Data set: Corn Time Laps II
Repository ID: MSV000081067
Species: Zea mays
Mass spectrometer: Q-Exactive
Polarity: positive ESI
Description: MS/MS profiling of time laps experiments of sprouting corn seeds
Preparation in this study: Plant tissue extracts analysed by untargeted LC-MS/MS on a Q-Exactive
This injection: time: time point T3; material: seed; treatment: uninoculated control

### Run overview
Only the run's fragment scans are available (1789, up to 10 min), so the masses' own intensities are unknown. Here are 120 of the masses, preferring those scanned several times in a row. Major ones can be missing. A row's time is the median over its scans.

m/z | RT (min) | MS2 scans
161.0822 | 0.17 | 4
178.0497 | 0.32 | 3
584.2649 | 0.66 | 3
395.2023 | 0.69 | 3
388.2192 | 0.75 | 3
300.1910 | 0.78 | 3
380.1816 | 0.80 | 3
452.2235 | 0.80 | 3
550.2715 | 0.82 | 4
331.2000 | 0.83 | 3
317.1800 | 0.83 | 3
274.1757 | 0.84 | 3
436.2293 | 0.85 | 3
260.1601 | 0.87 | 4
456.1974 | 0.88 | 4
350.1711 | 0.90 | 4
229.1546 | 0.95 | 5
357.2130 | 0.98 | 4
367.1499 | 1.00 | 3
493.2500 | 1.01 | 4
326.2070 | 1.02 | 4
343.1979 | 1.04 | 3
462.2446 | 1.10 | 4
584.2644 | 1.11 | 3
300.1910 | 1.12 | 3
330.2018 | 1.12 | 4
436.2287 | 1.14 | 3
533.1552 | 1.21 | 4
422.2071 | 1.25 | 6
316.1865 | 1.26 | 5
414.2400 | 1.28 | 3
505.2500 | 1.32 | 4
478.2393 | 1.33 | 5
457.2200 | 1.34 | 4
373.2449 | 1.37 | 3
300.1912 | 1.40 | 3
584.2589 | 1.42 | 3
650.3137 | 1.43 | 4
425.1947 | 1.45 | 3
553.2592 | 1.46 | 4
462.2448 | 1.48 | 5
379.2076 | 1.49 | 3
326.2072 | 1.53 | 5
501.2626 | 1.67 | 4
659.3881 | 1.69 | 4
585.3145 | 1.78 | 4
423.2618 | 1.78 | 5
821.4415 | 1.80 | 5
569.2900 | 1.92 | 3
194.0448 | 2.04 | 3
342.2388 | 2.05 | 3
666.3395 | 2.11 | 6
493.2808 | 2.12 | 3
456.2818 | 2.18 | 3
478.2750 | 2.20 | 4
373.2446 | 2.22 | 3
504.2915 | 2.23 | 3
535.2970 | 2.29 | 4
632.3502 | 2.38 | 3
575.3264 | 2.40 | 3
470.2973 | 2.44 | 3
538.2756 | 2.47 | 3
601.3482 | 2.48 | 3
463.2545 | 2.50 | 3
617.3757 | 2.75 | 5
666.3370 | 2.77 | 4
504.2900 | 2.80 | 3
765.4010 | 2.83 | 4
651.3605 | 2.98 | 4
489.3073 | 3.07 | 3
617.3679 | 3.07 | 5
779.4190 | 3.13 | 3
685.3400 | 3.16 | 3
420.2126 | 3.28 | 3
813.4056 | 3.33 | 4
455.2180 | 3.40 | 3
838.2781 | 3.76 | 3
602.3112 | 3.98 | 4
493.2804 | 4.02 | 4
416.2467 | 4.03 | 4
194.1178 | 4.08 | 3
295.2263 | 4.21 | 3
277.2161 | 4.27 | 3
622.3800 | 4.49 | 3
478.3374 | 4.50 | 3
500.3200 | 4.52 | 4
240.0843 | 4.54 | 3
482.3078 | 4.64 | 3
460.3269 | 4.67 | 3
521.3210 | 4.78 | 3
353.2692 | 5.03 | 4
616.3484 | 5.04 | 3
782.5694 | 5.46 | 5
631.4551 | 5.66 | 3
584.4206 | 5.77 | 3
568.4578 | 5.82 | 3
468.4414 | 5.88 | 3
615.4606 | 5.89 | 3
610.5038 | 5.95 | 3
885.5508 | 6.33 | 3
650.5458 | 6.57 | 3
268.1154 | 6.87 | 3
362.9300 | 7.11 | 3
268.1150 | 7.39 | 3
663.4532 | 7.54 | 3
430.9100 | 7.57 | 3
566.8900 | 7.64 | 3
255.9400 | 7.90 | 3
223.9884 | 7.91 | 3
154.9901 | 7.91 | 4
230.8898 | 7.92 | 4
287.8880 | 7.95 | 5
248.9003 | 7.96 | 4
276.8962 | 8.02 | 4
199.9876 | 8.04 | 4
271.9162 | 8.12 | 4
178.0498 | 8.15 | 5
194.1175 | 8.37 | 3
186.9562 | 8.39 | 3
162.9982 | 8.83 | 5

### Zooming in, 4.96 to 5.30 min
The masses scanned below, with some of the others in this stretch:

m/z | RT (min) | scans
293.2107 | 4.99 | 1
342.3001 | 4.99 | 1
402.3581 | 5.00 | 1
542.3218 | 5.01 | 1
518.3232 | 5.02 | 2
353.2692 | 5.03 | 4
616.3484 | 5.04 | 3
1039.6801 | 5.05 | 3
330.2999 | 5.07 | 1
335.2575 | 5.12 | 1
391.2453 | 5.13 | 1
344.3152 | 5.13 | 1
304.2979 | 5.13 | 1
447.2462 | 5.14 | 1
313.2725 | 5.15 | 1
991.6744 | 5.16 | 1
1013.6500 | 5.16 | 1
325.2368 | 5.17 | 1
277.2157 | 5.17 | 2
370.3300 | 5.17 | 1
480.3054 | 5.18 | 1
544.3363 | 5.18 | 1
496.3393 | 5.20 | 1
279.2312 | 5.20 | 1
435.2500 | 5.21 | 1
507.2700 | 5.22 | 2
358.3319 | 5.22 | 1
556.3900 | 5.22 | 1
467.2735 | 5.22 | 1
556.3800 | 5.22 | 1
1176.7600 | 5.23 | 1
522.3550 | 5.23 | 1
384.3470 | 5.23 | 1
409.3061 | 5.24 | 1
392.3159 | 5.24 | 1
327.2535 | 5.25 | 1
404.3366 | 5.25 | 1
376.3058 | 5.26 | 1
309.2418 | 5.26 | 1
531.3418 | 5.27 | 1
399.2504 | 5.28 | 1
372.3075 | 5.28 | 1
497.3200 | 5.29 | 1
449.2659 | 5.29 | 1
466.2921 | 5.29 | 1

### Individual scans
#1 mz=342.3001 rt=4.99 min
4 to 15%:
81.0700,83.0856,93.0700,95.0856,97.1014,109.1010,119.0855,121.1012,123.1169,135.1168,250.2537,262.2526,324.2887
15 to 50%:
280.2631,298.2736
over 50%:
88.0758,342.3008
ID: Composition C20H40NO3+; not identified further.
Peak assignments: m/z 342.3008 precursor; m/z 324.2887 C20H38NO2+ (loss of H2O); m/z 298.2736 C18H36NO2+ (loss of C2H4O); m/z 280.2631 C18H34NO+ (loss of C2H6O2); m/z 262.2526 C18H32N+; m/z 250.2537 C17H32N+ (loss of C3H8O3); m/z 135.1168 C10H15+; m/z 123.1169 C9H15+; m/z 121.1012 C9H13+; m/z 119.0855 C9H11+; m/z 109.1010 C8H13+; m/z 97.1014 C7H13+; m/z 95.0856 C7H11+; m/z 93.0700 C7H9+; m/z 88.0758 C4H10NO+; m/z 83.0856 C6H11+; m/z 81.0700 C6H9+

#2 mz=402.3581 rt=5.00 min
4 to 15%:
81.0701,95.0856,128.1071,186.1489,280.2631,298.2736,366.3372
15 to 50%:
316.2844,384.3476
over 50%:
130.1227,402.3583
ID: Likely formula C23H47NO4 ([M+H]+, ion C23H48NO4+).
Peak assignments: m/z 402.3583 precursor; m/z 384.3476 C23H46NO3+ (loss of H2O); m/z 366.3372 C23H44NO2+ (loss of 2 H2O); m/z 316.2844 C18H38NO3+ (loss of C5H10O); m/z 298.2736 C18H36NO2+; m/z 186.1489 C10H20NO2+; m/z 130.1227 C7H16NO+; m/z 128.1071 C7H14NO+; m/z 95.0856 C7H11+; m/z 81.0701 C6H9+

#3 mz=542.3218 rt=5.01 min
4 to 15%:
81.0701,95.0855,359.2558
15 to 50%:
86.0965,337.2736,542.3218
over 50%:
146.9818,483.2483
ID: Likely formula C26H50NO7P ([M+Na]+, ion C26H50NNaO7P+).
Peak assignments: m/z 542.3218 precursor; m/z 483.2483 C23H41NaO7P+ (loss of C3H9N); m/z 359.2558 C21H36NaO3+; m/z 337.2736 C21H37O3+; m/z 146.9818 C2H5NaO4P+; m/z 95.0855 C7H11+; m/z 86.0965 C5H12N+; m/z 81.0701 C6H9+

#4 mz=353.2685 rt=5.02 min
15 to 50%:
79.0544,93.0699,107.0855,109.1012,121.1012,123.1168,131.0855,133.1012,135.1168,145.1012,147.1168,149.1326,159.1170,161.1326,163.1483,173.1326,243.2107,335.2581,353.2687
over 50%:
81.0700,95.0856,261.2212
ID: Composition C21H37O4+; not identified further.
Peak assignments: m/z 353.2687 precursor; m/z 335.2581 C21H35O3+ (loss of H2O); m/z 261.2212 C18H29O+ (loss of C3H8O3); m/z 243.2107 C18H27+; m/z 173.1326 C13H17+; m/z 163.1483 C12H19+; m/z 161.1326 C12H17+; m/z 159.1170 C12H15+; m/z 149.1326 C11H17+; m/z 147.1168 C11H15+; m/z 145.1012 C11H13+; m/z 135.1168 C10H15+; m/z 133.1012 C10H13+; m/z 131.0855 C10H11+; m/z 123.1168 C9H15+; m/z 121.1012 C9H13+; m/z 109.1012 C8H13+; m/z 107.0855 C8H11+; m/z 95.0856 C7H11+; m/z 93.0699 C7H9+; m/z 81.0700 C6H9+; m/z 79.0544 C6H7+

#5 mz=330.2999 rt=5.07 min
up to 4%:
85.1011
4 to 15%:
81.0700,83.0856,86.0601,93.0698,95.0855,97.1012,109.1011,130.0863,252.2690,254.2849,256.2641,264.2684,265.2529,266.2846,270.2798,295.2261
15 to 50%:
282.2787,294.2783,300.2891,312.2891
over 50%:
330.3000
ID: Composition C19H40NO3+; not identified further.
Peak assignments: m/z 330.3000 precursor; m/z 312.2891 C19H38NO2+ (loss of H2O); m/z 300.2891 C18H38NO2+ (loss of CH2O); m/z 294.2783 C19H36NO+ (loss of 2 H2O); m/z 282.2787 C18H36NO+ (loss of CH4O2); m/z 270.2798 C17H36NO+ (loss of C2H4O2); m/z 266.2846 C18H36N+ (loss of CH2O2 + H2O); m/z 265.2529 C18H33O+; m/z 264.2684 C18H34N+; m/z 256.2641 C16H34NO+ (loss of C3H6O2); m/z 254.2849 C17H36N+ (loss of C2H4O3); m/z 252.2690 C17H34N+ (loss of C2H6O3); m/z 130.0863 C6H12NO2+; m/z 109.1011 C8H13+; m/z 97.1012 C7H13+; m/z 95.0855 C7H11+; m/z 93.0698 C7H9+; m/z 86.0601 C4H8NO+; m/z 85.1011 C6H13+; m/z 83.0856 C6H11+; m/z 81.0700 C6H9+

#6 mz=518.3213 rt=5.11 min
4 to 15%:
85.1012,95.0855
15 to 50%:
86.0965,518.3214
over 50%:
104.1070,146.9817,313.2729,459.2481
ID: LPC 16:0, C24H50NO7P, [M+Na]+ (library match). Branching and the place of the chain on the backbone are not determined.
Peak assignments: m/z 518.3214 precursor; m/z 459.2481 C21H41NaO7P+ (loss of C3H9N); m/z 313.2729 C19H37O3+; m/z 146.9817 C2H5NaO4P+; m/z 104.1070 C5H14NO+; m/z 95.0855 C7H11+; m/z 86.0965 C5H12N+; m/z 85.1012 C6H13+

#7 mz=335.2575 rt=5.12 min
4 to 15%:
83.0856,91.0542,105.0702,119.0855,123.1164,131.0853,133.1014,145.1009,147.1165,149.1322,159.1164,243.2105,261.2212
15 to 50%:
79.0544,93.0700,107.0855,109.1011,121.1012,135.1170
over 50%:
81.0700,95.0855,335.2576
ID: Composition C21H35O3+; not identified further.
Peak assignments: m/z 335.2576 precursor; m/z 261.2212 C18H29O+ (loss of C3H6O2); m/z 243.2105 C18H27+ (loss of C3H8O3); m/z 159.1164 C12H15+; m/z 149.1322 C11H17+; m/z 147.1165 C11H15+; m/z 145.1009 C11H13+; m/z 135.1170 C10H15+; m/z 133.1014 C10H13+; m/z 131.0853 C10H11+; m/z 123.1164 C9H15+; m/z 121.1012 C9H13+; m/z 119.0855 C9H11+; m/z 109.1011 C8H13+; m/z 107.0855 C8H11+; m/z 105.0702 C8H9+; m/z 95.0855 C7H11+; m/z 93.0700 C7H9+; m/z 91.0542 C7H7+; m/z 83.0856 C6H11+; m/z 81.0700 C6H9+; m/z 79.0544 C6H7+

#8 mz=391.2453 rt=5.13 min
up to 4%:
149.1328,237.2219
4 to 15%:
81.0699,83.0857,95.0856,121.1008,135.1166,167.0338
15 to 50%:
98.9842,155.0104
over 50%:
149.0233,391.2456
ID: Best ion formula, uncertain: C21H36NaO5+. A better scan would help confirm this.
Peak assignments: m/z 391.2456 precursor; m/z 237.2219 C16H29O+; m/z 167.0338 C8H7O4+; m/z 149.1328 C11H17+; m/z 149.0233 C8H5O3+; m/z 135.1166 C10H15+; m/z 121.1008 C9H13+; m/z 95.0856 C7H11+; m/z 83.0857 C6H11+; m/z 81.0699 C6H9+

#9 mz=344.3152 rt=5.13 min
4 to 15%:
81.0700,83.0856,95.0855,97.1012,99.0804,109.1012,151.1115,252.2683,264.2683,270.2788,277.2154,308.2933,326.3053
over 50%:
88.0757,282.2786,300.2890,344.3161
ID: Composition C20H42NO3+; not identified further.
Peak assignments: m/z 344.3161 precursor; m/z 326.3053 C20H40NO2+ (loss of H2O); m/z 308.2933 C20H38NO+ (loss of 2 H2O); m/z 300.2890 C18H38NO2+ (loss of C2H4O); m/z 282.2786 C18H36NO+ (loss of C2H6O2); m/z 270.2788 C17H36NO+ (loss of C3H6O2); m/z 264.2683 C18H34N+; m/z 252.2683 C17H34N+ (loss of C3H8O3); m/z 151.1115 C10H15O+; m/z 109.1012 C8H13+; m/z 99.0804 C6H11O+; m/z 97.1012 C7H13+; m/z 95.0855 C7H11+; m/z 88.0757 C4H10NO+; m/z 83.0856 C6H11+; m/z 81.0700 C6H9+

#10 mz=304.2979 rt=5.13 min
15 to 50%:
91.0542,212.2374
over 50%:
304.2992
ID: [M]+ of C21H38N: Benzododecinium, CCCCCCCCCCCC[N+](C)(C)Cc1ccccc1, or an isomer much like it. Class: Benzene and substituted derivatives.
Peak assignments: m/z 304.2992 precursor; m/z 212.2374 C14H30N+ (loss of C7H8); m/z 91.0542 C7H7+

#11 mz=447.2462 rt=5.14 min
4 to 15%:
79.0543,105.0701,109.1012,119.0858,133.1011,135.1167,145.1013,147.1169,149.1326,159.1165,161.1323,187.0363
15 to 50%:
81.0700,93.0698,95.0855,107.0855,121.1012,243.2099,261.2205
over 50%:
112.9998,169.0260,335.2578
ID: By mass alone: 161.1323 C12H17+, 159.1165 C12H15+, 149.1326 C11H17+, 147.1169 C11H15+, 145.1013 C11H13+, 135.1167 C10H15+, 133.1011 C10H13+, 121.1012 C9H13+, 119.0858 C9H11+, 109.1012 C8H13+, 107.0855 C8H11+, 105.0701 C8H9+, 95.0855 C7H11+, 93.0698 C7H9+, 81.0700 C6H9+, 79.0543 C6H7+. No formula scored well. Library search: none.

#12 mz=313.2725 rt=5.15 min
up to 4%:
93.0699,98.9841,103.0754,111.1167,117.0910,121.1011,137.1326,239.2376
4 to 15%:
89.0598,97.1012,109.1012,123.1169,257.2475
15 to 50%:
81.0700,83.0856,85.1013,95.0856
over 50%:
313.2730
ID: Composition C19H37O3+; not identified further.
Peak assignments: m/z 313.2730 precursor; m/z 257.2475 C16H33O2+ (loss of C3H4O); m/z 239.2376 C16H31O+ (loss of C3H6O2); m/z 137.1326 C10H17+; m/z 123.1169 C9H15+; m/z 121.1011 C9H13+; m/z 117.0910 C6H13O2+; m/z 111.1167 C8H15+; m/z 109.1012 C8H13+; m/z 103.0754 C5H11O2+; m/z 97.1012 C7H13+; m/z 95.0856 C7H11+; m/z 93.0699 C7H9+; m/z 85.1013 C6H13+; m/z 83.0856 C6H11+; m/z 81.0700 C6H9+

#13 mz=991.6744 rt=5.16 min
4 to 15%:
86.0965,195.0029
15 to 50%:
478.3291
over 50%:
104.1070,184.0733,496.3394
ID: Composition C48H101N2O14P2+; not identified further. Class: Glycerophospholipids.
Peak assignments: m/z 496.3394 C24H51NO7P+; m/z 478.3291 C24H49NO6P+; m/z 184.0733 C5H15NO4P+; m/z 104.1070 C5H14NO+; m/z 86.0965 C5H12N+

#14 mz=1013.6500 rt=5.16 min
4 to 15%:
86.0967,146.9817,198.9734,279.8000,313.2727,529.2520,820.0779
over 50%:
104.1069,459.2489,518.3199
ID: Composition C48H100N2NaO14P2+; not identified further.
Peak assignments: m/z 313.2727 C19H37O3+; m/z 146.9817 C2H5NaO4P+; m/z 104.1069 C5H14NO+; m/z 86.0967 C5H12N+

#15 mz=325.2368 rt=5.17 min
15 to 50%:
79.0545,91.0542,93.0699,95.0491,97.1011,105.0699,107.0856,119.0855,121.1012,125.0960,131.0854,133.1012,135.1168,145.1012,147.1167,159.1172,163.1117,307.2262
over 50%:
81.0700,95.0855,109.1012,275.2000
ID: Likely formula C19H32O4 ([M+H]+, ion C19H33O4+).
Peak assignments: m/z 307.2262 C19H31O3+ (loss of H2O); m/z 275.2000 C18H27O2+; m/z 163.1117 C11H15O+; m/z 159.1172 C12H15+; m/z 147.1167 C11H15+; m/z 145.1012 C11H13+; m/z 135.1168 C10H15+; m/z 133.1012 C10H13+; m/z 131.0854 C10H11+; m/z 125.0960 C8H13O+; m/z 121.1012 C9H13+; m/z 119.0855 C9H11+; m/z 109.1012 C8H13+; m/z 107.0856 C8H11+; m/z 105.0699 C8H9+; m/z 97.1011 C7H13+; m/z 95.0855 C7H11+; m/z 95.0491 C6H7O+; m/z 93.0699 C7H9+; m/z 91.0542 C7H7+; m/z 81.0700 C6H9+; m/z 79.0545 C6H7+

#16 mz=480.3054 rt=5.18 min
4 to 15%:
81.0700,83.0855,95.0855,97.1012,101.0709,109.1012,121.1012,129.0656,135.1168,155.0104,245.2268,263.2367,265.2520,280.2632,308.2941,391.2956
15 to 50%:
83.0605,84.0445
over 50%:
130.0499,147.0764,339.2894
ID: LPE 18:1, C23H46NO7P, [M+H]+; lysophosphatidylethanolamine by its class-specific fragments. Double-bond position and branching are not determined.
Peak assignments: m/z 391.2956 C21H44O4P+ (loss of C2H3NO3); m/z 339.2894 C21H39O3+; m/z 308.2941 C20H38NO+; m/z 280.2632 C18H34NO+; m/z 265.2520 C18H33O+; m/z 263.2367 C18H31O+; m/z 245.2268 C18H29+; m/z 155.0104 C3H8O5P+; m/z 135.1168 C10H15+; m/z 130.0499 C5H8NO3+; m/z 121.1012 C9H13+; m/z 109.1012 C8H13+; m/z 97.1012 C7H13+; m/z 95.0855 C7H11+; m/z 84.0445 C4H6NO+; m/z 83.0855 C6H11+; m/z 81.0700 C6H9+

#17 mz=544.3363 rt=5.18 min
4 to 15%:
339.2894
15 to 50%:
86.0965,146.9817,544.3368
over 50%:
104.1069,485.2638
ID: [M+Na]+ of LPC 18:1, C26H52NO7P; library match, given at the level the spectrum supports.
Peak assignments: m/z 544.3368 precursor; m/z 485.2638 C23H43NaO7P+ (loss of C3H9N); m/z 339.2894 C21H39O3+; m/z 146.9817 C2H5NaO4P+; m/z 104.1069 C5H14NO+; m/z 86.0965 C5H12N+

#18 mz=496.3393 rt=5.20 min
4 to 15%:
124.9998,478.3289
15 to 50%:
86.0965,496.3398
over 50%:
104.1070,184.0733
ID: Lipid: LPC 16:0 (C24H50NO7P, [M+H]+).
Peak assignments: m/z 496.3398 precursor; m/z 478.3289 C24H49NO6P+ (loss of H2O); m/z 184.0733 C5H15NO4P+; m/z 124.9998 C2H6O4P+; m/z 104.1070 C5H14NO+; m/z 86.0965 C5H12N+

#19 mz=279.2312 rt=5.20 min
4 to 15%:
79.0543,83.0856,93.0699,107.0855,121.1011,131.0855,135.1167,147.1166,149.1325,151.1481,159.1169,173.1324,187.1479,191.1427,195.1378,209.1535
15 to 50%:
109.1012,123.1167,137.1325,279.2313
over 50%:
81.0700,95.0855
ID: Lipid FA 18:3 (C18H30O2, [M+H]+), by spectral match.
Peak assignments: m/z 279.2313 precursor; m/z 209.1535 C13H21O2+ (loss of C5H10); m/z 195.1378 C12H19O2+ (loss of C6H12); m/z 191.1427 C13H19O+ (loss of C5H12O); m/z 151.1481 C11H19+; m/z 149.1325 C11H17+; m/z 147.1166 C11H15+; m/z 137.1325 C10H17+; m/z 135.1167 C10H15+; m/z 131.0855 C10H11+; m/z 123.1167 C9H15+; m/z 121.1011 C9H13+; m/z 109.1012 C8H13+; m/z 107.0855 C8H11+; m/z 95.0855 C7H11+; m/z 93.0699 C7H9+; m/z 83.0856 C6H11+; m/z 81.0700 C6H9+; m/z 79.0543 C6H7+

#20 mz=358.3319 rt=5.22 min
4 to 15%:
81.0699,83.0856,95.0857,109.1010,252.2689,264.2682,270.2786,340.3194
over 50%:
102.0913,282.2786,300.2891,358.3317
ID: Likely formula C21H43NO3 ([M+H]+, ion C21H44NO3+).
Possible structures for C21H43NO3 [M+H]+ (probability): CCCCCCCCCCCCCCC1OC(C)(C)OC1C(N)CO 0.14; CCCCCCCCCCCCCCC(O)C1OC(C)(C)OCC1N 0.06; none of these 0.80
Peak assignments: m/z 358.3317 precursor; m/z 340.3194 C21H42NO2+ (loss of H2O); m/z 300.2891 C18H38NO2+ (loss of C3H6O); m/z 282.2786 C18H36NO+ (loss of C3H8O2); m/z 270.2786 C17H36NO+ (loss of C4H8O2); m/z 264.2682 C18H34N+; m/z 252.2689 C17H34N+; m/z 109.1010 C8H13+; m/z 102.0913 C5H12NO+; m/z 95.0857 C7H11+; m/z 83.0856 C6H11+; m/z 81.0699 C6H9+

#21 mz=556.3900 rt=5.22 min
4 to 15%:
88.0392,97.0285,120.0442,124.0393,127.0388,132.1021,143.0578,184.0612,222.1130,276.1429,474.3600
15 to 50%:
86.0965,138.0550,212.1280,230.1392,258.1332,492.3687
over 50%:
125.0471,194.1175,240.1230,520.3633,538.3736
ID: By mass alone: 138.0550 C7H8NO2+, 132.1021 C6H14NO2+, 124.0393 C6H6NO2+, 97.0285 C5H5O2+, 88.0392 C3H6NO2+, 86.0965 C5H12N+. No formula scored well. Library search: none.

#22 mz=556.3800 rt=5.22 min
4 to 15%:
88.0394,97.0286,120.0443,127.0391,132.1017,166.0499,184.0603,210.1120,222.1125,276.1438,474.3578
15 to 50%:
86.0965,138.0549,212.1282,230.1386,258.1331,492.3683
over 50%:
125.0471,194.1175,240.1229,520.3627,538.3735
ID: Likely formula C30H53NO8 ([M+H]+, ion C30H54NO8+).
Peak assignments: m/z 538.3735 C30H52NO7+ (loss of H2O); m/z 520.3627 C30H50NO6+ (loss of 2 H2O); m/z 492.3683 C29H50NO5+ (loss of CH2O2 + H2O); m/z 474.3578 C29H48NO4+; m/z 276.1438 C12H22NO6+; m/z 258.1331 C12H20NO5+; m/z 240.1229 C12H18NO4+; m/z 230.1386 C11H20NO4+; m/z 222.1125 C12H16NO3+; m/z 212.1282 C11H18NO3+; m/z 210.1120 C11H16NO3+; m/z 194.1175 C11H16NO2+; m/z 184.0603 C8H10NO4+; m/z 166.0499 C8H8NO3+; m/z 138.0549 C7H8NO2+; m/z 132.1017 C6H14NO2+; m/z 127.0391 C6H7O3+; m/z 125.0471 C6H7NO2+•; m/z 120.0443 C7H6NO+; m/z 97.0286 C5H5O2+; m/z 88.0394 C3H6NO2+; m/z 86.0965 C5H12N+

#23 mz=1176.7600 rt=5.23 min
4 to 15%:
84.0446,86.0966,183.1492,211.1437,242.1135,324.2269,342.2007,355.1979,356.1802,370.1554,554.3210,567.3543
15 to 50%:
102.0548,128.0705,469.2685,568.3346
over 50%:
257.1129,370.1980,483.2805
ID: By mass alone: 102.0548 C4H8NO2+, 86.0966 C5H12N+. No formula scored well. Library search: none.

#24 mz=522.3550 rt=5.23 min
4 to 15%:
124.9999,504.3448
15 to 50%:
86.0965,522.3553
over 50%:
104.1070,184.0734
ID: Elutes with scan 17, and the two masses fit one molecule, C26H52NO7P, as [M+Na]+ there and [M+H]+ here. LPC 18:1, C26H52NO7P, [M+H]+; lysophosphatidylcholine by its class-specific fragments.
Peak assignments: m/z 522.3553 precursor; m/z 504.3448 C26H51NO6P+ (loss of H2O); m/z 184.0734 C5H15NO4P+; m/z 124.9999 C2H6O4P+; m/z 104.1070 C5H14NO+; m/z 86.0965 C5H12N+

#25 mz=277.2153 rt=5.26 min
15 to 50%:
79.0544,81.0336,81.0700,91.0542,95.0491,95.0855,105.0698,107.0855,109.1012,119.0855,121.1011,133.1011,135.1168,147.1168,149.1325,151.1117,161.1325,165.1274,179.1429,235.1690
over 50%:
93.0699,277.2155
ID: Composition C18H29O2+; not identified further.
Peak assignments: m/z 277.2155 precursor; m/z 235.1690 C15H23O2+ (loss of C3H6); m/z 179.1429 C12H19O+ (loss of C6H10O); m/z 165.1274 C11H17O+; m/z 161.1325 C12H17+; m/z 151.1117 C10H15O+; m/z 149.1325 C11H17+; m/z 147.1168 C11H15+; m/z 135.1168 C10H15+; m/z 133.1011 C10H13+; m/z 121.1011 C9H13+; m/z 119.0855 C9H11+; m/z 109.1012 C8H13+; m/z 107.0855 C8H11+; m/z 105.0698 C8H9+; m/z 95.0855 C7H11+; m/z 95.0491 C6H7O+; m/z 93.0699 C7H9+; m/z 91.0542 C7H7+; m/z 81.0700 C6H9+; m/z 81.0336 C5H5O+; m/z 79.0544 C6H7+

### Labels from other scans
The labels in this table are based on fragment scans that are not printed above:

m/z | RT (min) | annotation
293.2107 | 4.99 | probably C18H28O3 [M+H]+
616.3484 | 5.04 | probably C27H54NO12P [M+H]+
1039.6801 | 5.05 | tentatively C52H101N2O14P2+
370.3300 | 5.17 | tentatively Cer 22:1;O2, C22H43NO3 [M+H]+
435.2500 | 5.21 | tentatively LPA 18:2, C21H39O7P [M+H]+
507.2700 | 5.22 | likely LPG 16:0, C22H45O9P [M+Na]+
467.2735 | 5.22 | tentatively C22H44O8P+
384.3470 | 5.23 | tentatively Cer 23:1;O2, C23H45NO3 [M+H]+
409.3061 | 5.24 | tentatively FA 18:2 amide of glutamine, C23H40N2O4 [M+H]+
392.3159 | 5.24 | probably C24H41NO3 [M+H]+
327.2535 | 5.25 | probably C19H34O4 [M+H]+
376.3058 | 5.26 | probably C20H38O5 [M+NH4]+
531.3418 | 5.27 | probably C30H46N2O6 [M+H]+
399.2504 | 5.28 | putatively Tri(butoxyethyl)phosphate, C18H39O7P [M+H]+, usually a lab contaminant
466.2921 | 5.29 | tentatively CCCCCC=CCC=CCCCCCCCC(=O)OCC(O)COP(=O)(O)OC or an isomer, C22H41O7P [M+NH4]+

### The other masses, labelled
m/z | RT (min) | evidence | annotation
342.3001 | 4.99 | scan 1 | C20H40NO3+
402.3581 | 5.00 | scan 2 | probably C23H47NO4 [M+H]+
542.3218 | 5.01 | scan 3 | probably C26H50NO7P [M+Na]+
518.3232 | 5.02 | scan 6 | putatively LPC 16:0, C24H50NO7P [M+Na]+
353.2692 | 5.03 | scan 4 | C21H37O4+
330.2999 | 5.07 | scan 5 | C19H40NO3+
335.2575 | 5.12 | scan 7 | C21H35O3+
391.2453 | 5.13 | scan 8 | tentatively C21H36NaO5+
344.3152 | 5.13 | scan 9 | C20H42NO3+
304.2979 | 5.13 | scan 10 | Benzododecinium or an isomer, C21H38N [M]+, usually a lab contaminant
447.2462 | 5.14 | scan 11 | unlabelled
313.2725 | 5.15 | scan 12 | C19H37O3+
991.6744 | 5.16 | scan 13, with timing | probably [2M+H]+ of the molecule that gives 496.3393 (LPC 16:0)
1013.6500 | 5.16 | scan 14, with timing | probably [2M+Na]+ of the molecule that gives 496.3393 (LPC 16:0)
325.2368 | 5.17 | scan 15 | probably C19H32O4 [M+H]+
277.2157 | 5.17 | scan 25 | C18H29O2+
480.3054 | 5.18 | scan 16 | LPE 18:1, C23H46NO7P [M+H]+
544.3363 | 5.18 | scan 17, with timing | probably [M+Na]+ of the molecule that gives 522.3550 (LPC 18:1)
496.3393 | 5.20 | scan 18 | LPC 16:0, C24H50NO7P [M+H]+
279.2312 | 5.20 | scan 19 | putatively FA 18:3, C18H30O2 [M+H]+
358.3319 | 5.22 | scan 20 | probably C21H43NO3 [M+H]+
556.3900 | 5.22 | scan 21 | unlabelled
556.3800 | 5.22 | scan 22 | probably C30H53NO8 [M+H]+
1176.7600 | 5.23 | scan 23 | unlabelled
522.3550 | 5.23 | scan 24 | LPC 18:1, C26H52NO7P [M+H]+
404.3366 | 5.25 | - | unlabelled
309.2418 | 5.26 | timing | probably [M+H-H2O]+ of the molecule that gives 327.2535 (C19H34O4)
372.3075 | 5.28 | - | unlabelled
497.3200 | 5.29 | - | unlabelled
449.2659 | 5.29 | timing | probably [M+H]+ of the molecule that gives 466.2921 (tentatively CCCCCC=CCC=CCCCCCCCC(=O)OCC(O)COP(=O)(O)OC or an isomer)

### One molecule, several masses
- At 5.20 min, 3 masses probably come from one molecule, LPC 16:0 (C24H50NO7P): 496.3393 [M+H]+, 991.6744 [2M+H]+ and 1013.6500 [2M+Na]+.
- At 5.23 min, 2 masses probably come from one molecule, LPC 18:1 (C26H52NO7P): 522.3550 [M+H]+ and 544.3363 [M+Na]+.
- At 5.25 min, 2 masses probably come from one molecule, C19H34O4: 327.2535 [M+H]+ and 309.2418 [M+H-H2O]+.
- At 5.29 min, 2 masses probably come from one molecule, tentatively CCCCCC=CCC=CCCCCCCCC(=O)OCC(O)COP(=O)(O)OC or an isomer (C22H41O7P): 466.2921 [M+NH4]+ and 449.2659 [M+H]+.